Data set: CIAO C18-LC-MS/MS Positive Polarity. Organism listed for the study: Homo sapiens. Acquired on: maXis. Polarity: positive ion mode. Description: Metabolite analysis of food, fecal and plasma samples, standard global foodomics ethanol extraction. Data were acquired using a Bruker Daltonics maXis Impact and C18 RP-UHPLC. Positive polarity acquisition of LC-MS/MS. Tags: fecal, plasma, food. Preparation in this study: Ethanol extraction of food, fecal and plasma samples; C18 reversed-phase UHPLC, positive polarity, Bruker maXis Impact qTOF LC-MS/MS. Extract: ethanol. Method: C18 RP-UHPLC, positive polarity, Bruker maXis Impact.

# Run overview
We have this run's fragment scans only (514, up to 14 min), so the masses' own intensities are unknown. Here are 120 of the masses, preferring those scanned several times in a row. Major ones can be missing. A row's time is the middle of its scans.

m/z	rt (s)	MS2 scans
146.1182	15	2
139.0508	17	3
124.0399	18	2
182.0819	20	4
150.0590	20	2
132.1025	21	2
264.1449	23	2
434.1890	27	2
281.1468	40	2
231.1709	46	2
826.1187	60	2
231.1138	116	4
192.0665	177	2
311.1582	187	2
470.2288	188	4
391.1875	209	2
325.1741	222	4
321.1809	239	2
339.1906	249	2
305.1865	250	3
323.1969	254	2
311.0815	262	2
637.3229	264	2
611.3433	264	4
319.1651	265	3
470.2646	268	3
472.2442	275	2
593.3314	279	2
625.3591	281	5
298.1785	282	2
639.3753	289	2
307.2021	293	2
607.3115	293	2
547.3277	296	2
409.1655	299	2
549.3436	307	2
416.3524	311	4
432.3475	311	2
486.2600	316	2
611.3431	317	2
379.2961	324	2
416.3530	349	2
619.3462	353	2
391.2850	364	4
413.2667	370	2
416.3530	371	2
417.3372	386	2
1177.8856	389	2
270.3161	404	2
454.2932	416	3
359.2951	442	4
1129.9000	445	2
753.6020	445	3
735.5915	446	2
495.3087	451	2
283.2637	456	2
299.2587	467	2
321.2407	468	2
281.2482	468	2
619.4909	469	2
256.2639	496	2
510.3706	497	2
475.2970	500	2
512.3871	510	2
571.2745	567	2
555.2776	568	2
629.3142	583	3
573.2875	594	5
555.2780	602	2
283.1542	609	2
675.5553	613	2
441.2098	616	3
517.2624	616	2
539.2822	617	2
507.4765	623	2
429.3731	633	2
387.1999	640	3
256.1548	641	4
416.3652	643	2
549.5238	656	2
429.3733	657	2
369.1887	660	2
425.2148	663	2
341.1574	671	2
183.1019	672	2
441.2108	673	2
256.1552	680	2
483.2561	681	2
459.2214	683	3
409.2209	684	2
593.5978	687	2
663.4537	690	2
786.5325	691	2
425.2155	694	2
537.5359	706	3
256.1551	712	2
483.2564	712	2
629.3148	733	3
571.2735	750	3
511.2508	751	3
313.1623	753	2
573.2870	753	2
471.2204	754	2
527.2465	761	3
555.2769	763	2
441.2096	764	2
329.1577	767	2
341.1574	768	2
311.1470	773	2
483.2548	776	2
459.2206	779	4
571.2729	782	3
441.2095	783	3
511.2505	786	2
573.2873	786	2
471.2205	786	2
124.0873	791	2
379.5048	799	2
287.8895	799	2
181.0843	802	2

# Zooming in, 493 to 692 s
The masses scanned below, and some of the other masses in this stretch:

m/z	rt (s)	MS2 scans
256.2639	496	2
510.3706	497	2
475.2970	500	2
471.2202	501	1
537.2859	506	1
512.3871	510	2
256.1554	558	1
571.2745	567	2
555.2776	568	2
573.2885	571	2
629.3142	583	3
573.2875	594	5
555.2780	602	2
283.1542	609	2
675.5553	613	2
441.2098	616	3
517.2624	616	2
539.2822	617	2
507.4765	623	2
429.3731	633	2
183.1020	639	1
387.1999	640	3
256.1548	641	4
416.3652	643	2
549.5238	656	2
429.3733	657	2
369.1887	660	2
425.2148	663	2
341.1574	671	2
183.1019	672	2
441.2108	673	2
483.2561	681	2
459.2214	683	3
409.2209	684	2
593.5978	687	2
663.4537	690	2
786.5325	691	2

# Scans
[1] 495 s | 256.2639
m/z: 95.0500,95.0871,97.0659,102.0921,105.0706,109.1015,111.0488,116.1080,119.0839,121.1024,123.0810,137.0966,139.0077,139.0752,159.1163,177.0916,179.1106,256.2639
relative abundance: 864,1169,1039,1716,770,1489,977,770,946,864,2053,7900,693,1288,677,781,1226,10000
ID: The ion is C16H34NO+. May be an in-source fragment.

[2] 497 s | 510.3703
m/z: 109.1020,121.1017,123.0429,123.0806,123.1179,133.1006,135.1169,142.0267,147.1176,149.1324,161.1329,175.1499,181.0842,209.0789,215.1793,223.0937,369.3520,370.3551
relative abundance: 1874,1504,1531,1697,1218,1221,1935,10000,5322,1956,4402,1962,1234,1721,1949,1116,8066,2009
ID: Assigned ions: 369.3520 C27H45+, 175.1499 C13H19+, 161.1329 C12H17+, 149.1324 C11H17+, 147.1176 C11H15+, 142.0267 C2H9NO4P+. C29H52NO4P, [M+H]+: CC(C)CCCC(C)C1CCC2C3CC=C4CC(OP(=O)(O)OCCN)CCC4(C)C3CCC12C or an isomer (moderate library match).

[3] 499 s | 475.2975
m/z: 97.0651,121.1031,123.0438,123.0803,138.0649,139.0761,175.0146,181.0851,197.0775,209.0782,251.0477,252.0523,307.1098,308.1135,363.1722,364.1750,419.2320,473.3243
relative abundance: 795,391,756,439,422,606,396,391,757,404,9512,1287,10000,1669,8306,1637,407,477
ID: Fragment formulas: 363.1722 C20H28O4P+, 307.1098 C16H20O4P+, 251.0477 C12H12O4P+, 97.0651 C6H9O+. Likely formula C28H43O4P ([M+H]+, ion C28H44O4P+). Confidence 0.87. Class: Organic phosphoric acids and derivatives.

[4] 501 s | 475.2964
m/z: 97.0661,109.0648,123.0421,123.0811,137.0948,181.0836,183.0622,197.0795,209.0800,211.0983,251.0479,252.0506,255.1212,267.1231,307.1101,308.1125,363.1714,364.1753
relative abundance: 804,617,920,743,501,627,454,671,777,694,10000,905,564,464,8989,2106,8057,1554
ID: Fragment formulas: 363.1714 C20H28O4P+, 307.1101 C16H20O4P+, 251.0479 C12H12O4P+, 97.0661 C6H9O+. Likely formula C28H43O4P ([M+H]+, ion C28H44O4P+). Confidence 0.88.
Chance of each structure for C28H43O4P [M+H]+: bis(2,4-ditert-butylphenyl) hydrogen phosphate, CC(C)(C)c1ccc(OP(=O)(O)Oc2ccc(C(C)(C)C)cc2C(C)(C)C)c(C(C)(C)C)c1 0.44 | bis(2,6-ditert-butylphenyl) hydrogen phosphate, CC(C)(C)c1cccc(C(C)(C)C)c1OP(=O)(O)Oc1c(C(C)(C)C)cccc1C(C)(C)C 0.07 | bis(4-tert-butylphenyl) 2-ethylhexyl phosphate, CCCCC(CC)COP(=O)(Oc1ccc(C(C)(C)C)cc1)Oc1ccc(C(C)(C)C)cc1 0.04 | CC(C)(C)CC(C)(C)c1ccc(OP(=O)(O)Oc2ccc(C(C)(C)CC(C)(C)C)cc2)cc1 0.03 | other 0.42

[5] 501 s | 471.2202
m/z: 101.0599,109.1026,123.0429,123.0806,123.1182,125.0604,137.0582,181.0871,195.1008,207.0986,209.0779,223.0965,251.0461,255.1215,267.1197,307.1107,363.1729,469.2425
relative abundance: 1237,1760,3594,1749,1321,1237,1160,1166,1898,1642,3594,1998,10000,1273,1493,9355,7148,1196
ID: Low-mass fragments fit 123.1182 C9H15+, 109.1026 C8H13+. Formula: undetermined. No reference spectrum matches.

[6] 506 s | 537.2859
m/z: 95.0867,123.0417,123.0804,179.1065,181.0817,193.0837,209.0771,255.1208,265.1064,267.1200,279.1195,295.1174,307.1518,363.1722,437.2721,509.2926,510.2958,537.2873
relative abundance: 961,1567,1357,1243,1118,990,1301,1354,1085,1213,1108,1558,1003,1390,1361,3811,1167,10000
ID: Precursor loses CO to 509.2926. Low-mass fragments fit 95.0867 C7H11+. Formula: undetermined. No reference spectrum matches.

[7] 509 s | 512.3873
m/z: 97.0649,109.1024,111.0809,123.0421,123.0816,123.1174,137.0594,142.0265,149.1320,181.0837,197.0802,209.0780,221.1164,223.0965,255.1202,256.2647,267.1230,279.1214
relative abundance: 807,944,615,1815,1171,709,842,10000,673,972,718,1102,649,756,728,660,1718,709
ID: Assigned product ions: 142.0265 C2H9NO4P+, 109.1024 C8H13+, 97.0649 C6H9O+. Ion formula probably C29H55NO4P+. Confidence 0.67.
Chance of each structure for C29H54NO4P [M+H]+: CC(C)CCCC(C)C1CCC2C3CCC4CC(OP(=O)(O)OCCN)CCC4(C)C3CCC12C (in silico) 0.13 | CC(C)CCCC(C)C1CCC2C3CCC4CC(NCCOP(=O)(O)O)CCC4(C)C3CCC12C (in silico) 0.03 | other 0.84

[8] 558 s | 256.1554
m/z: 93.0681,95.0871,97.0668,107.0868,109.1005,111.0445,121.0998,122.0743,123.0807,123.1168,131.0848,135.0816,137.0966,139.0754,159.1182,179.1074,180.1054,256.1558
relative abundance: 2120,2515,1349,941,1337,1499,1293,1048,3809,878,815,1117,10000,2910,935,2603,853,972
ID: The ion is C13H22NO4+. Confidence 0.97.

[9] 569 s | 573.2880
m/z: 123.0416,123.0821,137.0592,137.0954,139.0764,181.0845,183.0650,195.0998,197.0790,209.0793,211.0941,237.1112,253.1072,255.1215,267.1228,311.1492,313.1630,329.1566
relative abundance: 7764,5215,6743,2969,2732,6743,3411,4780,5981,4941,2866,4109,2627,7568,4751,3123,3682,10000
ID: Tentative formulas, best first: C26H46NaO12+ 0.13. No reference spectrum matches.

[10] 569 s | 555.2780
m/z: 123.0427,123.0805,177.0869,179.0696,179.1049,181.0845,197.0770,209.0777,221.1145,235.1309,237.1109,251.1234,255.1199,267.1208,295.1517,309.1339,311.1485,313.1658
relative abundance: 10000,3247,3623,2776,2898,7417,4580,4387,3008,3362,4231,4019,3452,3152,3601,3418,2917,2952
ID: Formula: undetermined. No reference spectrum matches.

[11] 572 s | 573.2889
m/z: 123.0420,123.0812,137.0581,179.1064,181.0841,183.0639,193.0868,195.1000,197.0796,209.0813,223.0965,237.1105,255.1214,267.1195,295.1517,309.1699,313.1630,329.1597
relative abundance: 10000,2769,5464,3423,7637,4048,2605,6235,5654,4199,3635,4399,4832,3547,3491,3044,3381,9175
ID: Tentative formulas, best first: C26H46NaO12+ 0.14. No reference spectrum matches.

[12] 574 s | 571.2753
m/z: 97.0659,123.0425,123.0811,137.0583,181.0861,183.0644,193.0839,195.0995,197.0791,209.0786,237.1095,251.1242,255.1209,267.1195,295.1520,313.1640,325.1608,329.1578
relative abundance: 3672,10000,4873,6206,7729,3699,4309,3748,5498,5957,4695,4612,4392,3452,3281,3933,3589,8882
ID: Low-mass fragments fit 97.0659 C6H9O+. Formula: undetermined. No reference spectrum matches.

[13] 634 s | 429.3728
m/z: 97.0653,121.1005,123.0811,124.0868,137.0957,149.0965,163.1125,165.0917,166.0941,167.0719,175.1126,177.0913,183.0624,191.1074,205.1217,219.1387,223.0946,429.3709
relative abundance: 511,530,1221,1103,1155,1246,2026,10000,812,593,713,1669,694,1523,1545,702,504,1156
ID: Assigned ions: 177.0913 C11H13O2+, 165.0917 C10H13O2+, 163.1125 C11H15O+. The ion is C29H49O2+. Confidence 0.98. Class: Prenol lipids.
Chance of each structure for C29H48O2 [M+H]+: Cc1c(C)c2c(c(C)c1O)CCC(C)(C=CCC(C)CCCC(C)CCCC(C)C)O2 0.26 | other 0.74

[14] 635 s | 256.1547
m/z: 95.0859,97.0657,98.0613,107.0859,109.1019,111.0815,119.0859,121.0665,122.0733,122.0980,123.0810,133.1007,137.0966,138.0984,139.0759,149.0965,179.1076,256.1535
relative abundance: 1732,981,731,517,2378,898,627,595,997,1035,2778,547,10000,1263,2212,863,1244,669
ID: Assigned ions: 179.1076 C11H15O2+, 139.0759 C8H11O2+, 137.0966 C9H13O+, 122.0980 C8H12N+, 109.1019 C8H13+, 95.0859 C7H11+. The ion is C13H22NO4+. Confidence 0.97.

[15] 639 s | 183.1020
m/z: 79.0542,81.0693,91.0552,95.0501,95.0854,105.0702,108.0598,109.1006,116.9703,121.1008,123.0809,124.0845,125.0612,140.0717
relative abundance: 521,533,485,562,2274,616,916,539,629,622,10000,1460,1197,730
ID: Peaks explained: 125.0612 C7H9O2+, 105.0702 C8H9+, 95.0854 C7H11+. The ion is C10H15O3+. Confidence 0.99.

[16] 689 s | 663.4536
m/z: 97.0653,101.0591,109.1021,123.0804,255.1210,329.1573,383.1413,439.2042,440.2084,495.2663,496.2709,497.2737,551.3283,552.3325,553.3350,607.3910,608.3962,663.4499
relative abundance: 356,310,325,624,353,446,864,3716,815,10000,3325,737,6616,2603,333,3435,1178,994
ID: Fragment formulas: 607.3910 C38H56O4P+, 551.3283 C34H48O4P+, 495.2663 C30H40O4P+, 439.2042 C26H32O4P+. Tris(2,4-di-tert-butylphenyl)phosphate, C42H63O4P, [M+H]+, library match (level 2). SMILES CC(C)(C)c1ccc(OP(=O)(Oc2ccc(C(C)(C)C)cc2C(C)(C)C)Oc2ccc(C(C)(C)C)cc2C(C)(C)C)c(C(C)(C)C)c1. Belongs to Organic acids and derivatives / Organic phosphoric acids and derivatives.

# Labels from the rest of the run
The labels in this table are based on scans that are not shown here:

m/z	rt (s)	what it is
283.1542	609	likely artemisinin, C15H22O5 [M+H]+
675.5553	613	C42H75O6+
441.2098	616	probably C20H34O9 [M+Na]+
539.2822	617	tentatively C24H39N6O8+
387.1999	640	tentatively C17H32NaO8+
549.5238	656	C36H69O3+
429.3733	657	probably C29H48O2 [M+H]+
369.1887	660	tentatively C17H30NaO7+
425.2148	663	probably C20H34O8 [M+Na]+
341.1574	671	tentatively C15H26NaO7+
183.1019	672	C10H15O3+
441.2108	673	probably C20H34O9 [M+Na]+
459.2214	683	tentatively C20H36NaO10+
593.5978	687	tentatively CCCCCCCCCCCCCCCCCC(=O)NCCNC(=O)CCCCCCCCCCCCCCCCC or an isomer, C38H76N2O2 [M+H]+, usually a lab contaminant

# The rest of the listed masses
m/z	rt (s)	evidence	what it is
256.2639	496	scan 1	probably C16H34NO+
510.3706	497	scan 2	tentatively CC(C)CCCC(C)C1CCC2C3CC=C4CC(OP(=O)(O)OCCN)CCC4(C)C3CCC12C or an isomer, C29H52NO4P [M+H]+
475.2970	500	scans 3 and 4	probably C28H43O4P [M+H]+
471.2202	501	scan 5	unlabelled
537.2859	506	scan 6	unlabelled
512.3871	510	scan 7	tentatively C29H55NO4P+
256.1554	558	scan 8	C13H22NO4+
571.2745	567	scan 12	unlabelled
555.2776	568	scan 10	unlabelled
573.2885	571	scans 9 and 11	unlabelled
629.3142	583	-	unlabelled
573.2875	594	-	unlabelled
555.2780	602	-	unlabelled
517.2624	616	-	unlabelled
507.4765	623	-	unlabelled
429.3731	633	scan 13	C29H49O2+
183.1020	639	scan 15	C10H15O3+
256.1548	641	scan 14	C13H22NO4+
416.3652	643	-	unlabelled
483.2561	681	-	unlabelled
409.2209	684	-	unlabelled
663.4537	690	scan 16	putatively Tris(2,4-di-tert-butylphenyl)phosphate, C42H63O4P [M+H]+, usually a lab contaminant
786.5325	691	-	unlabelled